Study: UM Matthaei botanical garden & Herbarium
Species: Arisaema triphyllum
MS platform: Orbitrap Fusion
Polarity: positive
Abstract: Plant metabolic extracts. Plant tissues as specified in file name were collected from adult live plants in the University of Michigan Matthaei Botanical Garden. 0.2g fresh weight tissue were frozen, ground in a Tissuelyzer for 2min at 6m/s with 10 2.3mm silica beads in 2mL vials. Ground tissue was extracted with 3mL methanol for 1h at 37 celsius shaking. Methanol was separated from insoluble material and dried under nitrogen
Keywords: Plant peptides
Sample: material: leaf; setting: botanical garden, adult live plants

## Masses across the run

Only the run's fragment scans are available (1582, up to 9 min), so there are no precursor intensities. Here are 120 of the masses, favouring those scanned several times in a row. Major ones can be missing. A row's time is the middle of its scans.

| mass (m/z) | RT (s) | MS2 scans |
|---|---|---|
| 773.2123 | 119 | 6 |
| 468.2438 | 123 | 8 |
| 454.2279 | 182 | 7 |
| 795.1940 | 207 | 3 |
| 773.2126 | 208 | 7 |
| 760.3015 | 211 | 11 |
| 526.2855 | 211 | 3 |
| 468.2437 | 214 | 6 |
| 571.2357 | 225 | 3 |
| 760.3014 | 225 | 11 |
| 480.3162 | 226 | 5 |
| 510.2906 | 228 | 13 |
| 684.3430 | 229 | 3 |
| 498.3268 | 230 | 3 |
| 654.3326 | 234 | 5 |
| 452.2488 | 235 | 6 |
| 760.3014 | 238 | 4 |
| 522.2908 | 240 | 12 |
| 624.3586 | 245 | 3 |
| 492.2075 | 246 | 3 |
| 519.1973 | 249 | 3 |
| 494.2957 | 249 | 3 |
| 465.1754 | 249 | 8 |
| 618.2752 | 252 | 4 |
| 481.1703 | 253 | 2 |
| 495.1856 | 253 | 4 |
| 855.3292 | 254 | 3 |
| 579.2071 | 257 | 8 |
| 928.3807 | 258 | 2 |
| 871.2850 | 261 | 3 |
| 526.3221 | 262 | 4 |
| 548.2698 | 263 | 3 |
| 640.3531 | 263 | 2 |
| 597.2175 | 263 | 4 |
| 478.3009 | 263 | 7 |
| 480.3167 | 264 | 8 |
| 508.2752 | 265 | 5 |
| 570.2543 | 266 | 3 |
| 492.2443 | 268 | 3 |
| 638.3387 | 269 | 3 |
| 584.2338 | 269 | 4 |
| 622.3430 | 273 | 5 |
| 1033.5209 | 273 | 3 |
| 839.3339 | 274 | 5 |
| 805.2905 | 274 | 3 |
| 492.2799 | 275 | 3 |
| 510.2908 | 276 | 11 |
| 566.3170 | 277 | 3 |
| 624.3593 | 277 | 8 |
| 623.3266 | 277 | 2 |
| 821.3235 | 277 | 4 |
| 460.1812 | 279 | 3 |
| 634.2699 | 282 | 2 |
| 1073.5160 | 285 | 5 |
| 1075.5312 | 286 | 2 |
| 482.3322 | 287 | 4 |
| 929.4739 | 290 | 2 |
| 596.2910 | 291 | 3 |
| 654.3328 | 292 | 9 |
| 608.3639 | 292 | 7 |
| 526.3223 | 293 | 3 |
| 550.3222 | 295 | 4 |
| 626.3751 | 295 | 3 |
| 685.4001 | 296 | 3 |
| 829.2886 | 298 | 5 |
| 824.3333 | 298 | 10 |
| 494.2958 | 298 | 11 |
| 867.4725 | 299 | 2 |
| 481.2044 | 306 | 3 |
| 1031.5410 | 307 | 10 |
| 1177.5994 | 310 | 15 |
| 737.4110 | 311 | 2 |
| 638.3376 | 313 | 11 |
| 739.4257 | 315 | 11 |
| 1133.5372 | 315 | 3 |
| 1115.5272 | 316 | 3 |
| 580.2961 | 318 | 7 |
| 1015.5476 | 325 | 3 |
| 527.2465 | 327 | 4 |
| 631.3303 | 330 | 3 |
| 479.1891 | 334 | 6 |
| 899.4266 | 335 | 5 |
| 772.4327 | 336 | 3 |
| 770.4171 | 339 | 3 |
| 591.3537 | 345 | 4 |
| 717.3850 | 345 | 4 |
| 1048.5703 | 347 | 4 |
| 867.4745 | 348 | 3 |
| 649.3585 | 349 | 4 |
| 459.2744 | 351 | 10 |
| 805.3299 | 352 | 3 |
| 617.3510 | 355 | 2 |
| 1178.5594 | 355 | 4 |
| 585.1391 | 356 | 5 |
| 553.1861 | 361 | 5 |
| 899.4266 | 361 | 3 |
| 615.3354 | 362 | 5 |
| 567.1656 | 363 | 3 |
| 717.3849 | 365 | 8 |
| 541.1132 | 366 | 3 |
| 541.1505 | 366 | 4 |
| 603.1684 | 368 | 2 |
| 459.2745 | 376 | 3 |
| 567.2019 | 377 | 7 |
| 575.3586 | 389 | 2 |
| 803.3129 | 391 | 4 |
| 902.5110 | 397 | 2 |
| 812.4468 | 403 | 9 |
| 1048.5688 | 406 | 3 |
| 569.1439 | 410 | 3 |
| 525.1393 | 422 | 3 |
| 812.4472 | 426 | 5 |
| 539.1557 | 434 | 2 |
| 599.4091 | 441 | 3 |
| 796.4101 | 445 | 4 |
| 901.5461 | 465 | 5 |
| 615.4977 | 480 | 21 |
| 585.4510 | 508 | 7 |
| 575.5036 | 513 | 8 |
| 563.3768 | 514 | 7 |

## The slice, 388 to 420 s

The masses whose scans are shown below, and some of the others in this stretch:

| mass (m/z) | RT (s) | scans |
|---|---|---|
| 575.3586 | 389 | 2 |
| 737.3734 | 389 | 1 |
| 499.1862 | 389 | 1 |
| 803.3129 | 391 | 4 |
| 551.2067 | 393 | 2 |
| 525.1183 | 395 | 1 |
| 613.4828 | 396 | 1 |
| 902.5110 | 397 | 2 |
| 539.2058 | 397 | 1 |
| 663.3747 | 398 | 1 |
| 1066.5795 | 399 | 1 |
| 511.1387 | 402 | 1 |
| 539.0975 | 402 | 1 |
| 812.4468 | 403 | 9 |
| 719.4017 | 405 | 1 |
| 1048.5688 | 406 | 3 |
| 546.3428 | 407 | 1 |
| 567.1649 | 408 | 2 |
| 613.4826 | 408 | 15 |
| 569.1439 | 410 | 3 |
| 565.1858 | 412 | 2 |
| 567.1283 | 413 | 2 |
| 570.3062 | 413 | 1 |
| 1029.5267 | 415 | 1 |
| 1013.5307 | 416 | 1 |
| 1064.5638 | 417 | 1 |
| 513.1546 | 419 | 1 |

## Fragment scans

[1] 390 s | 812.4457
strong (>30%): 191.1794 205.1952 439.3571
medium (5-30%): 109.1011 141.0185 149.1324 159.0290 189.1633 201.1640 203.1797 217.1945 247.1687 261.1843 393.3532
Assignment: Best ion formula, uncertain: C41H66NO15+. A better scan would help confirm this. (p = 0.66).
Chance of each structure for C41H62O15 [M+NH4]+:
- Betavulgaroside IV, CC1(C)CCC2(C(=O)O)CCC3(C)C(=CCC4C5(C)CCC(OC6OC(C(=O)O)C(O)C(OC(OCC(=O)O)C(O)C(=O)O)C6O)C(C)(C)C5CCC43C)C2C1 27%
- CC1C(OC2OC(C(=O)O)C(O)C(O)C2OC2OC(C(=O)O)C(O)C(O)C2O)CCC2(C)C1CCC1(C)C2CC=C2C3CC(C)(C(=O)O)CCC3(C)CCC21C 5%
- other 68%
Peaks:
- m/z 109.1011 C8H13+
- m/z 141.0185 C6H5O4+
- m/z 149.1324 C11H17+
- m/z 159.0290 C6H7O5+
- m/z 189.1633 C14H21+
- m/z 191.1794 C14H23+
- m/z 201.1640 C15H21+
- m/z 203.1797 C15H23+
- m/z 205.1952 C15H25+
- m/z 217.1945 C16H25+
- m/z 247.1687 C16H23O2+
- m/z 261.1843 C17H25O2+
- m/z 393.3532 C29H45+
- m/z 439.3571 C30H47O2+

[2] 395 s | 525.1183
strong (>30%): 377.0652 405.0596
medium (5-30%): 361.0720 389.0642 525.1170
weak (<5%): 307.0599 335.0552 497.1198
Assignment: Best ion formula, uncertain: C30H21O9+. (p = 0.70).
Peaks:
- m/z 307.0599 C18H11O5+
- m/z 335.0552 C19H11O6+
- m/z 361.0720 C21H13O6+
- m/z 377.0652 C21H13O7+
- m/z 389.0642 C22H13O7+
- m/z 405.0596 C22H13O8+
- m/z 525.1170 C30H21O9+ precursor

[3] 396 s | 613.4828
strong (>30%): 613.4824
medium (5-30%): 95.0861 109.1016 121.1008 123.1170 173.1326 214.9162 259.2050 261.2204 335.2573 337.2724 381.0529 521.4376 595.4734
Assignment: Ion formula C39H65O5+; adduct and structure open. (p = 0.99). Likely class: Glycerolipids.
Peaks:
- m/z 95.0861 C7H11+
- m/z 109.1016 C8H13+
- m/z 121.1008 C9H13+
- m/z 123.1170 C9H15+
- m/z 173.1326 C13H17+
- m/z 259.2050 C18H27O+
- m/z 261.2204 C18H29O+
- m/z 335.2573 C21H35O3+
- m/z 337.2724 C21H37O3+
- m/z 595.4734 C39H63O4+ (H2O lost)
- m/z 613.4824 C39H65O5+ precursor

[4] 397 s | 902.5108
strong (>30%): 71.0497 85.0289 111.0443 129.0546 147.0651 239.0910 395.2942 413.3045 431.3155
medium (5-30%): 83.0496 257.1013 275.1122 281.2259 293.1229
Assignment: [M+NH4]+ of C45H72O17; a weak lead is CC1CCC2(OC1)OC1CC3C4CC=C5CC(OC6OC(CO)C(OC7OC(C)C(O)C(O)C7OC7OC(C)C(O)C(O)C7O)C(O)C6O)CCC5(C)C4CCC3(C)C1(O)C2C or something close to it. (p = 0.51). Likely class: Steroids and steroid derivatives.
Peaks:
- m/z 71.0497 C4H7O+
- m/z 83.0496 C5H7O+
- m/z 85.0289 C4H5O2+
- m/z 111.0443 C6H7O2+
- m/z 129.0546 C6H9O3+
- m/z 147.0651 C6H11O4+
- m/z 239.0910 C12H15O5+
- m/z 257.1013 C12H17O6+
- m/z 275.1122 C12H19O7+
- m/z 281.2259 C21H29+
- m/z 293.1229 C12H21O8+
- m/z 395.2942 C27H39O2+
- m/z 413.3045 C27H41O3+
- m/z 431.3155 C27H43O4+

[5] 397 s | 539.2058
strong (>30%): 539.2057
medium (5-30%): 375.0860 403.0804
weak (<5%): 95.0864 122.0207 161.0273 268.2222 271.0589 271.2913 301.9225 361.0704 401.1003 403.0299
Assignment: Formula candidates: C33H31O7+, score 0.66. If right, neutral C33H30O7, [M+H]+. If C33H31O7+: fragment formulas: 403.0804 C23H15O7+, 401.1003 C24H17O6+, 375.0860 C22H15O6+, 361.0704 C21H13O6+, 271.0589 C15H11O5+, 95.0864 C7H11+.

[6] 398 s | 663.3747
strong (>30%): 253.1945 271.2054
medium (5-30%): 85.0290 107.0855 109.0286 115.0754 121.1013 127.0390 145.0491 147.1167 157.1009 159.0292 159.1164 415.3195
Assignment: Ion C36H55O11+, likely [M+H]+ of C36H54O11; structure open. (p = 0.88).
Chance of each structure for C36H54O11 [M+H]+:
- CC1CCC2(OC1)OC1CC3C4CC=C5CC(OC6OC(COC(=O)CC(=O)O)C(O)C(O)C6O)CCC5(C)C4CCC3(C)C1C2C (in silico) 16%
- other 84%
Peaks:
- m/z 85.0290 C4H5O2+
- m/z 107.0855 C8H11+
- m/z 109.0286 C6H5O2+
- m/z 115.0754 C6H11O2+
- m/z 121.1013 C9H13+
- m/z 127.0390 C6H7O3+
- m/z 145.0491 C6H9O4+
- m/z 147.1167 C11H15+
- m/z 157.1009 C12H13+
- m/z 159.0292 C6H7O5+
- m/z 159.1164 C12H15+
- m/z 253.1945 C19H25+
- m/z 271.2054 C19H27O+
- m/z 415.3195 C27H43O3+

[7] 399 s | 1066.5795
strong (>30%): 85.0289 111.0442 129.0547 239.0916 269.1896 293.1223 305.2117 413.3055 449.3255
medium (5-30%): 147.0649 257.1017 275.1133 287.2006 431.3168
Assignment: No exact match. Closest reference: Pennogenin rahamnosyl chacotrioside, CC1CCC2(OC1)OC1CC3C4CC=C5CC(OC6OC(CO)C(OC7OC(C)C(OC8OC(C)C(O)C(O)C8O)C(O)C7O)C(O)C6OC6OC(C)C(O)C(O)C6O)CCC5(C)C4CCC3(C)C1C2C ([M+NH4]+ 1032.5738), shifted by +34.0055 (+H2O2). (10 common, 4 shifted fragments) Formula C51H84O22, [M+NH4]+. The link is tentative.
Peaks:
- m/z 85.0289 C4H5O2+
- m/z 111.0442 C6H7O2+
- m/z 129.0547 C6H9O3+
- m/z 147.0649 C6H11O4+
- m/z 239.0916 C12H15O5+
- m/z 257.1017 C12H17O6+
- m/z 275.1133 C12H19O7+
- m/z 287.2006 C19H27O2+
- m/z 293.1223 C12H21O8+
- m/z 305.2117 C19H29O3+
- m/z 431.3168 C27H43O4+
- m/z 449.3255 C27H45O5+

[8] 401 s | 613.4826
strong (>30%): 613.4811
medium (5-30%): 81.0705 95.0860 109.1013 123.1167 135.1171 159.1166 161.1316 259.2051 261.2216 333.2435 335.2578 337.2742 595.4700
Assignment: Ion formula C39H65O5+; adduct and structure open. (p = 1.00). Likely class: Glycerolipids.
Peaks:
- m/z 81.0705 C6H9+
- m/z 95.0860 C7H11+
- m/z 109.1013 C8H13+
- m/z 123.1167 C9H15+
- m/z 135.1171 C10H15+
- m/z 159.1166 C12H15+
- m/z 161.1316 C12H17+
- m/z 259.2051 C18H27O+
- m/z 261.2216 C18H29O+
- m/z 333.2435 C21H33O3+
- m/z 335.2578 C21H35O3+
- m/z 337.2742 C21H37O3+
- m/z 595.4700 C39H63O4+ (H2O lost)
- m/z 613.4811 C39H65O5+ precursor

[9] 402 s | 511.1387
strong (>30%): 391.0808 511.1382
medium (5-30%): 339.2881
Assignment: Best ion formula, uncertain: C30H23O8+. (p = 0.67).
Peaks:
- m/z 391.0808 C22H15O7+
- m/z 511.1382 C30H23O8+ precursor

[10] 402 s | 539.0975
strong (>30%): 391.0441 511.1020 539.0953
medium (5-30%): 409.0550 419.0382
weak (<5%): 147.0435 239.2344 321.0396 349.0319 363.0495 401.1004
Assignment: Best ion formula, uncertain: C30H19O10+. (p = 0.53).
Peaks:
- m/z 147.0435 C9H7O2+
- m/z 363.0495 C20H11O7+
- m/z 391.0441 C21H11O8+
- m/z 409.0550 C21H13O9+
- m/z 511.1020 C29H19O9+ (CO lost)
- m/z 539.0953 C30H19O10+ precursor

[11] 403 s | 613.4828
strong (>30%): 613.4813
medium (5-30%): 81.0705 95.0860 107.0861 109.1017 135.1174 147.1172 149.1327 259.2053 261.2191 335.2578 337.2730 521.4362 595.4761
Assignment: Ion formula C39H65O5+; adduct and structure open. (p = 1.00). Likely class: Glycerolipids.
Peaks:
- m/z 81.0705 C6H9+
- m/z 95.0860 C7H11+
- m/z 107.0861 C8H11+
- m/z 109.1017 C8H13+
- m/z 135.1174 C10H15+
- m/z 147.1172 C11H15+
- m/z 149.1327 C11H17+
- m/z 259.2053 C18H27O+
- m/z 335.2578 C21H35O3+
- m/z 337.2730 C21H37O3+
- m/z 521.4362 C36H57O2+ (C3H8O3 lost)
- m/z 613.4813 C39H65O5+ precursor

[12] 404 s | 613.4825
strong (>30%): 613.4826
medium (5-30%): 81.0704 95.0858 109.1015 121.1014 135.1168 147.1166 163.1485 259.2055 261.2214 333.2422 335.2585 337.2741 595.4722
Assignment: Ion formula C39H65O5+; adduct and structure open. (p = 1.00). Likely class: Glycerolipids.
Peaks:
- m/z 81.0704 C6H9+
- m/z 95.0858 C7H11+
- m/z 109.1015 C8H13+
- m/z 121.1014 C9H13+
- m/z 135.1168 C10H15+
- m/z 147.1166 C11H15+
- m/z 163.1485 C12H19+
- m/z 259.2055 C18H27O+
- m/z 261.2214 C18H29O+
- m/z 333.2422 C21H33O3+
- m/z 335.2585 C21H35O3+
- m/z 337.2741 C21H37O3+
- m/z 595.4722 C39H63O4+ (H2O lost)
- m/z 613.4826 C39H65O5+ precursor

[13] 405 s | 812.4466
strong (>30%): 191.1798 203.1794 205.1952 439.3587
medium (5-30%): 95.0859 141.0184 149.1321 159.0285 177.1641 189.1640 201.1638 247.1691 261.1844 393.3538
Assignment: Ion C41H66NO15+, likely [M+NH4]+ of C41H62O15; structure open. (p = 0.94). Likely class: Prenol lipids.
Chance of each structure for C41H62O15 [M+NH4]+:
- Betavulgaroside IV, CC1(C)CCC2(C(=O)O)CCC3(C)C(=CCC4C5(C)CCC(OC6OC(C(=O)O)C(O)C(OC(OCC(=O)O)C(O)C(=O)O)C6O)C(C)(C)C5CCC43C)C2C1 43%
- CC1C(OC2OC(C(=O)O)C(O)C(O)C2OC2OC(C(=O)O)C(O)C(O)C2O)CCC2(C)C1CCC1(C)C2CC=C2C3CC(C)(C(=O)O)CCC3(C)CCC21C 7%
- other 50%
Peaks:
- m/z 95.0859 C7H11+
- m/z 141.0184 C6H5O4+
- m/z 149.1321 C11H17+
- m/z 159.0285 C6H7O5+
- m/z 177.1641 C13H21+
- m/z 189.1640 C14H21+
- m/z 191.1798 C14H23+
- m/z 201.1638 C15H21+
- m/z 203.1794 C15H23+
- m/z 205.1952 C15H25+
- m/z 247.1691 C16H23O2+
- m/z 261.1844 C17H25O2+
- m/z 439.3587 C30H47O2+

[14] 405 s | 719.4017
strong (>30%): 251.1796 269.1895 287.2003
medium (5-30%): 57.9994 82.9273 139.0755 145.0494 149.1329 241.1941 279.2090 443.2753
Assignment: Best ion formula, uncertain: C39H59O12+. A better scan would help confirm this. (p = 0.58).
Peaks:
- m/z 139.0755 C8H11O2+
- m/z 145.0494 C6H9O4+
- m/z 149.1329 C11H17+
- m/z 241.1941 C18H25+
- m/z 251.1796 C19H23+
- m/z 269.1895 C19H25O+
- m/z 287.2003 C19H27O2+

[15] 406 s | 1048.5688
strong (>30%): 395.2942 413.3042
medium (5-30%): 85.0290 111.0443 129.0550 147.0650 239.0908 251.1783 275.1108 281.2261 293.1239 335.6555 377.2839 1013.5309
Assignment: [M+NH4]+ of C51H82O21; a weak lead is CC1CCC2(OC1)OC1CC3C4CC=C5CC(OC6OC(CO)C(OC7OC(C)C(OC8OC(CO)C(O)C(O)C8O)C(O)C7O)C(O)C6OC6OC(C)C(O)C(O)C6O)CCC5(C)C4CCC3(C)C1C2C or something close to it. (p = 0.51). Likely class: Steroids and steroid derivatives.
Peaks:
- m/z 85.0290 C4H5O2+
- m/z 111.0443 C6H7O2+
- m/z 129.0550 C6H9O3+
- m/z 147.0650 C6H11O4+
- m/z 239.0908 C12H15O5+
- m/z 281.2261 C21H29+
- m/z 293.1239 C12H21O8+
- m/z 377.2839 C27H37O+
- m/z 395.2942 C27H39O2+
- m/z 413.3042 C27H41O3+
- m/z 1013.5309 C51H81O20+ (H2O + NH3 lost)

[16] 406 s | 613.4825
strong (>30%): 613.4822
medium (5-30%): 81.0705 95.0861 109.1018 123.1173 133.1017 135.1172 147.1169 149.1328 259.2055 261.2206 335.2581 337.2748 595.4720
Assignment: Ion C39H65O5+, likely [M+H]+ of C39H64O5; structure open. (p = 0.92). Likely class: Glycerolipids.
Peaks:
- m/z 81.0705 C6H9+
- m/z 95.0861 C7H11+
- m/z 109.1018 C8H13+
- m/z 123.1173 C9H15+
- m/z 133.1017 C10H13+
- m/z 135.1172 C10H15+
- m/z 147.1169 C11H15+
- m/z 149.1328 C11H17+
- m/z 259.2055 C18H27O+
- m/z 261.2206 C18H29O+
- m/z 335.2581 C21H35O3+
- m/z 337.2748 C21H37O3+
- m/z 595.4720 C39H63O4+ (H2O lost)
- m/z 613.4822 C39H65O5+ precursor

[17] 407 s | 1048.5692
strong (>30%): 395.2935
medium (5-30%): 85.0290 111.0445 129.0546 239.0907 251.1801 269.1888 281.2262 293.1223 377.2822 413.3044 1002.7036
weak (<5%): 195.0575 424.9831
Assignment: Ion C51H86NO21+, likely [M+NH4]+ of C51H82O21; structure open. (p = 0.95). Likely class: Steroids and steroid derivatives.
Peaks:
- m/z 85.0290 C4H5O2+
- m/z 111.0445 C6H7O2+
- m/z 129.0546 C6H9O3+
- m/z 239.0907 C12H15O5+
- m/z 251.1801 C19H23+
- m/z 281.2262 C21H29+
- m/z 293.1223 C12H21O8+
- m/z 395.2935 C27H39O2+
- m/z 413.3044 C27H41O3+
- m/z 424.9831 C12H9O17+

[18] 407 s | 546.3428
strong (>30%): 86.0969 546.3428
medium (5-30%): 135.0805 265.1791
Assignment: Best ion formula, uncertain: C31H48NO7+. (p = 0.68).
Peaks:
- m/z 86.0969 C5H12N+
- m/z 135.0805 C9H11O+
- m/z 265.1791 C16H25O3+
- m/z 546.3428 C31H48NO7+ precursor

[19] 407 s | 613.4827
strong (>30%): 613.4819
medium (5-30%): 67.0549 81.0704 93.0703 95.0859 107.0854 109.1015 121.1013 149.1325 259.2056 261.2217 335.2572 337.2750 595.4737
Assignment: Ion formula C39H65O5+; adduct and structure open. (p = 1.00). Likely class: Glycerolipids.
Peaks:
- m/z 67.0549 C5H7+
- m/z 81.0704 C6H9+
- m/z 93.0703 C7H9+
- m/z 95.0859 C7H11+
- m/z 107.0854 C8H11+
- m/z 109.1015 C8H13+
- m/z 121.1013 C9H13+
- m/z 149.1325 C11H17+
- m/z 259.2056 C18H27O+
- m/z 261.2217 C18H29O+
- m/z 335.2572 C21H35O3+
- m/z 337.2750 C21H37O3+
- m/z 595.4737 C39H63O4+ (H2O lost)
- m/z 613.4819 C39H65O5+ precursor

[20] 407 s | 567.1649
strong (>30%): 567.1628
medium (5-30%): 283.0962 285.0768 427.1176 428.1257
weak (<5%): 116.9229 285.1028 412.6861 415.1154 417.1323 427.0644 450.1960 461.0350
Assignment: Best ion formula, uncertain: C33H27O9+. (p = 0.57).
Peaks:
- m/z 283.0962 C17H15O4+
- m/z 285.0768 C16H13O5+
- m/z 417.1323 C25H21O6+
- m/z 427.1176 C26H19O6+
- m/z 428.1257 C26H20O6+•
- m/z 567.1628 C33H27O9+ precursor

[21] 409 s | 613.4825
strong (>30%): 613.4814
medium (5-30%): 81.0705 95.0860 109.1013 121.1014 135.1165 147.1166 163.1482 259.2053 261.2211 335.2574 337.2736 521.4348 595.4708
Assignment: Ion formula C39H65O5+; adduct and structure open. (p = 1.00). Likely class: Glycerolipids.
Peaks:
- m/z 81.0705 C6H9+
- m/z 95.0860 C7H11+
- m/z 109.1013 C8H13+
- m/z 121.1014 C9H13+
- m/z 135.1165 C10H15+
- m/z 147.1166 C11H15+
- m/z 163.1482 C12H19+
- m/z 259.2053 C18H27O+
- m/z 261.2211 C18H29O+
- m/z 335.2574 C21H35O3+
- m/z 337.2736 C21H37O3+
- m/z 521.4348 C36H57O2+ (C3H8O3 lost)
- m/z 595.4708 C39H63O4+ (H2O lost)
- m/z 613.4814 C39H65O5+ precursor

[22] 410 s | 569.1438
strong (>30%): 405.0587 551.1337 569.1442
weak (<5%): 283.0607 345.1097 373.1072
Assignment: Ion C32H25O10+, likely [M+H]+ of C32H24O10; structure open. (p = 0.82).
Peaks:
- m/z 283.0607 C16H11O5+
- m/z 373.1072 C23H17O5+
- m/z 551.1337 C32H23O9+ (H2O lost)
- m/z 569.1442 C32H25O10+ precursor

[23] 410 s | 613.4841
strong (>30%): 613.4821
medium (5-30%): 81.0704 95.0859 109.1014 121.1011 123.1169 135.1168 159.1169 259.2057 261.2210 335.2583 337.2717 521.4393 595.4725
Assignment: Ion C39H65O5+, likely [M+H]+ of C39H64O5; structure open. (p = 0.94). Likely class: Glycerolipids.
Peaks:
- m/z 81.0704 C6H9+
- m/z 95.0859 C7H11+
- m/z 109.1014 C8H13+
- m/z 121.1011 C9H13+
- m/z 123.1169 C9H15+
- m/z 135.1168 C10H15+
- m/z 159.1169 C12H15+
- m/z 259.2057 C18H27O+
- m/z 261.2210 C18H29O+
- m/z 335.2583 C21H35O3+
- m/z 595.4725 C39H63O4+ (H2O lost)
- m/z 613.4821 C39H65O5+ precursor

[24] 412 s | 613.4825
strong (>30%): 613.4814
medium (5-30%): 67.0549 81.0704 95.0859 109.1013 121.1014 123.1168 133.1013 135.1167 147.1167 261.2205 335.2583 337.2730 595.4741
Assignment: Ion formula C39H65O5+; adduct and structure open. (p = 1.00). Likely class: Glycerolipids.
Peaks:
- m/z 67.0549 C5H7+
- m/z 81.0704 C6H9+
- m/z 95.0859 C7H11+
- m/z 109.1013 C8H13+
- m/z 121.1014 C9H13+
- m/z 123.1168 C9H15+
- m/z 133.1013 C10H13+
- m/z 135.1167 C10H15+
- m/z 147.1167 C11H15+
- m/z 261.2205 C18H29O+
- m/z 335.2583 C21H35O3+
- m/z 337.2730 C21H37O3+
- m/z 595.4741 C39H63O4+ (H2O lost)
- m/z 613.4814 C39H65O5+ precursor

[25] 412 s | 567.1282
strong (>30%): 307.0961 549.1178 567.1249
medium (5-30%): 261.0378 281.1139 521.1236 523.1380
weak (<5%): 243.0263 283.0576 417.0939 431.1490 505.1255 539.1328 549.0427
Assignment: Precursor loses H2O to 549.1178, CO2 to 523.1380, CH2O2 to 521.1236.

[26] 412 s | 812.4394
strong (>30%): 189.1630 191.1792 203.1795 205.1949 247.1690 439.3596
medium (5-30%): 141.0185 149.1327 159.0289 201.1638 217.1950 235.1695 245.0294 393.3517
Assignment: Ion C41H66NO15+, likely [M+NH4]+ of C41H62O15; structure open. (p = 0.93). Likely class: Prenol lipids.
Chance of each structure for C41H62O15 [M+NH4]+:
- Betavulgaroside IV, CC1(C)CCC2(C(=O)O)CCC3(C)C(=CCC4C5(C)CCC(OC6OC(C(=O)O)C(O)C(OC(OCC(=O)O)C(O)C(=O)O)C6O)C(C)(C)C5CCC43C)C2C1 43%
- CC1C(OC2OC(C(=O)O)C(O)C(O)C2OC2OC(C(=O)O)C(O)C(O)C2O)CCC2(C)C1CCC1(C)C2CC=C2C3CC(C)(C(=O)O)CCC3(C)CCC21C 7%
- other 50%
Peaks:
- m/z 141.0185 C6H5O4+
- m/z 149.1327 C11H17+
- m/z 159.0289 C6H7O5+
- m/z 189.1630 C14H21+
- m/z 191.1792 C14H23+
- m/z 201.1638 C15H21+
- m/z 203.1795 C15H23+
- m/z 205.1949 C15H25+
- m/z 217.1950 C16H25+
- m/z 235.1695 C15H23O2+
- m/z 245.0294 C9H9O8+
- m/z 247.1690 C16H23O2+
- m/z 393.3517 C29H45+

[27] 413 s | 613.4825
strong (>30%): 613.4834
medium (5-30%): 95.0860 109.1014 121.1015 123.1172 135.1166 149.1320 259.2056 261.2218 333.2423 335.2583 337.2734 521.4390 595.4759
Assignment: Ion formula C39H65O5+; adduct and structure open. (p = 1.00). Likely class: Glycerolipids.
Peaks:
- m/z 95.0860 C7H11+
- m/z 109.1014 C8H13+
- m/z 121.1015 C9H13+
- m/z 123.1172 C9H15+
- m/z 135.1166 C10H15+
- m/z 149.1320 C11H17+
- m/z 259.2056 C18H27O+
- m/z 261.2218 C18H29O+
- m/z 333.2423 C21H33O3+
- m/z 335.2583 C21H35O3+
- m/z 337.2734 C21H37O3+
- m/z 613.4834 C39H65O5+ precursor

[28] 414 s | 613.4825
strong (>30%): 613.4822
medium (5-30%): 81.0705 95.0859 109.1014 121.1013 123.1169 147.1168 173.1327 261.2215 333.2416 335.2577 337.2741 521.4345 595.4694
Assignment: Ion formula C39H65O5+; adduct and structure open. (p = 1.00). Likely class: Glycerolipids.
Peaks:
- m/z 81.0705 C6H9+
- m/z 95.0859 C7H11+
- m/z 109.1014 C8H13+
- m/z 121.1013 C9H13+
- m/z 123.1169 C9H15+
- m/z 147.1168 C11H15+
- m/z 173.1327 C13H17+
- m/z 261.2215 C18H29O+
- m/z 333.2416 C21H33O3+
- m/z 335.2577 C21H35O3+
- m/z 337.2741 C21H37O3+
- m/z 521.4345 C36H57O2+ (C3H8O3 lost)
- m/z 613.4822 C39H65O5+ precursor

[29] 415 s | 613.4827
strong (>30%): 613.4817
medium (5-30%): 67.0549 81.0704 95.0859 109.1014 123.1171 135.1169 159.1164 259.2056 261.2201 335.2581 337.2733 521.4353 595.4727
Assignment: Ion C39H65O5+, likely [M+H]+ of C39H64O5; structure open. (p = 0.96). Likely class: Glycerolipids.
Peaks:
- m/z 67.0549 C5H7+
- m/z 81.0704 C6H9+
- m/z 95.0859 C7H11+
- m/z 109.1014 C8H13+
- m/z 123.1171 C9H15+
- m/z 135.1169 C10H15+
- m/z 159.1164 C12H15+
- m/z 259.2056 C18H27O+
- m/z 335.2581 C21H35O3+
- m/z 337.2733 C21H37O3+
- m/z 521.4353 C36H57O2+ (C3H8O3 lost)
- m/z 595.4727 C39H63O4+ (H2O lost)
- m/z 613.4817 C39H65O5+ precursor

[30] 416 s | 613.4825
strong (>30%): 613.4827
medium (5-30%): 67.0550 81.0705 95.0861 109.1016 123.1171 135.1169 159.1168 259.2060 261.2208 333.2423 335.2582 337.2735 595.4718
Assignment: Ion formula C39H65O5+; adduct and structure open. (p = 1.00). Likely class: Glycerolipids.
Peaks:
- m/z 67.0550 C5H7+
- m/z 81.0705 C6H9+
- m/z 95.0861 C7H11+
- m/z 109.1016 C8H13+
- m/z 123.1171 C9H15+
- m/z 135.1169 C10H15+
- m/z 159.1168 C12H15+
- m/z 259.2060 C18H27O+
- m/z 261.2208 C18H29O+
- m/z 333.2423 C21H33O3+
- m/z 335.2582 C21H35O3+
- m/z 337.2735 C21H37O3+
- m/z 595.4718 C39H63O4+ (H2O lost)
- m/z 613.4827 C39H65O5+ precursor

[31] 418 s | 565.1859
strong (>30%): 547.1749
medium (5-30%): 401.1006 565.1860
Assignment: Best ion formula, uncertain: C34H29O8+. A better scan would help confirm this. (p = 0.85).
Chance of each structure for C34H28O8 [M+H]+:
- O=C1CC2C3=C(OC(c4ccccc4)CC3=O)C3C(C4C=C5OC(c6ccccc6)CC(=O)C53C3CC(=O)OC43)C2O1 12%
- other 88%
Peaks:
- m/z 401.1006 C24H17O6+
- m/z 547.1749 C34H27O7+ (H2O lost)
- m/z 565.1860 C34H29O8+ precursor

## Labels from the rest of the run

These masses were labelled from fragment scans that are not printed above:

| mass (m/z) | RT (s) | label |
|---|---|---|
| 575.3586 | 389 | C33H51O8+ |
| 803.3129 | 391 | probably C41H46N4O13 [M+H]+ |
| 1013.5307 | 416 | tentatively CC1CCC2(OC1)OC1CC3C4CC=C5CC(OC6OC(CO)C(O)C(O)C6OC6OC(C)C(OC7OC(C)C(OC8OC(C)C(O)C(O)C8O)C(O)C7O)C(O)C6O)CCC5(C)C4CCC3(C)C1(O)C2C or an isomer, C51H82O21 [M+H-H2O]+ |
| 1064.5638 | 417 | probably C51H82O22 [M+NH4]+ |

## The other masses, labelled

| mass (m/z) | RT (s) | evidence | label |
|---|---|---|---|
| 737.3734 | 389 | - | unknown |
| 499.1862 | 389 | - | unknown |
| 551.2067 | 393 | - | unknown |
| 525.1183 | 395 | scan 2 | tentatively C30H21O9+ |
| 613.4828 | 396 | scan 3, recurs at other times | C39H65O5+ (perhaps background, or a peak's tail) |
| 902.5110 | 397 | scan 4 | tentatively CC1CCC2(OC1)OC1CC3C4CC=C5CC(OC6OC(CO)C(OC7OC(C)C(O)C(O)C7OC7OC(C)C(O)C(O)C7O)C(O)C6O)CCC5(C)C4CCC3(C)C1(O)C2C or an isomer, C45H72O17 [M+NH4]+ |
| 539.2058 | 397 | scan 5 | unknown |
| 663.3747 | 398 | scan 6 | probably C36H54O11 [M+H]+ |
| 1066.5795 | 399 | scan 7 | probably C51H84O22 [M+NH4]+ |
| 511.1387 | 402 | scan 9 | tentatively C30H23O8+ |
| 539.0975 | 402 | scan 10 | tentatively C30H19O10+ |
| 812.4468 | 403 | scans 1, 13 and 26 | probably C41H62O15 [M+NH4]+ |
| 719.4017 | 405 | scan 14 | tentatively C39H59O12+ |
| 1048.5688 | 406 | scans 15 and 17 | tentatively CC1CCC2(OC1)OC1CC3C4CC=C5CC(OC6OC(CO)C(OC7OC(C)C(OC8OC(CO)C(O)C(O)C8O)C(O)C7O)C(O)C6OC6OC(C)C(O)C(O)C6O)CCC5(C)C4CCC3(C)C1C2C or an isomer, C51H82O21 [M+NH4]+ |
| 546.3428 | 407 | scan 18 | tentatively C31H48NO7+ |
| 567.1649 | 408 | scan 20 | tentatively C33H27O9+ |
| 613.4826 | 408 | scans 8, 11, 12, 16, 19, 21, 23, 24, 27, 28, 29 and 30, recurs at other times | probably C39H64O5 [M+H]+ (perhaps background, or a peak's tail) |
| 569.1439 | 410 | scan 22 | probably C32H24O10 [M+H]+ |
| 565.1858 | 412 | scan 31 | tentatively C34H29O8+ |
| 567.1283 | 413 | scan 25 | unknown |
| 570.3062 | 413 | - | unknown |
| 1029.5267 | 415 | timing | probably [M+H-H2O]+ of the molecule that gives 1064.5638 (C51H82O22) |
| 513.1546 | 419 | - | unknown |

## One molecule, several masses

- At 417 s, 2 masses probably come from one molecule, C51H82O22: 1064.5638 [M+NH4]+ and 1029.5267 [M+H-H2O]+.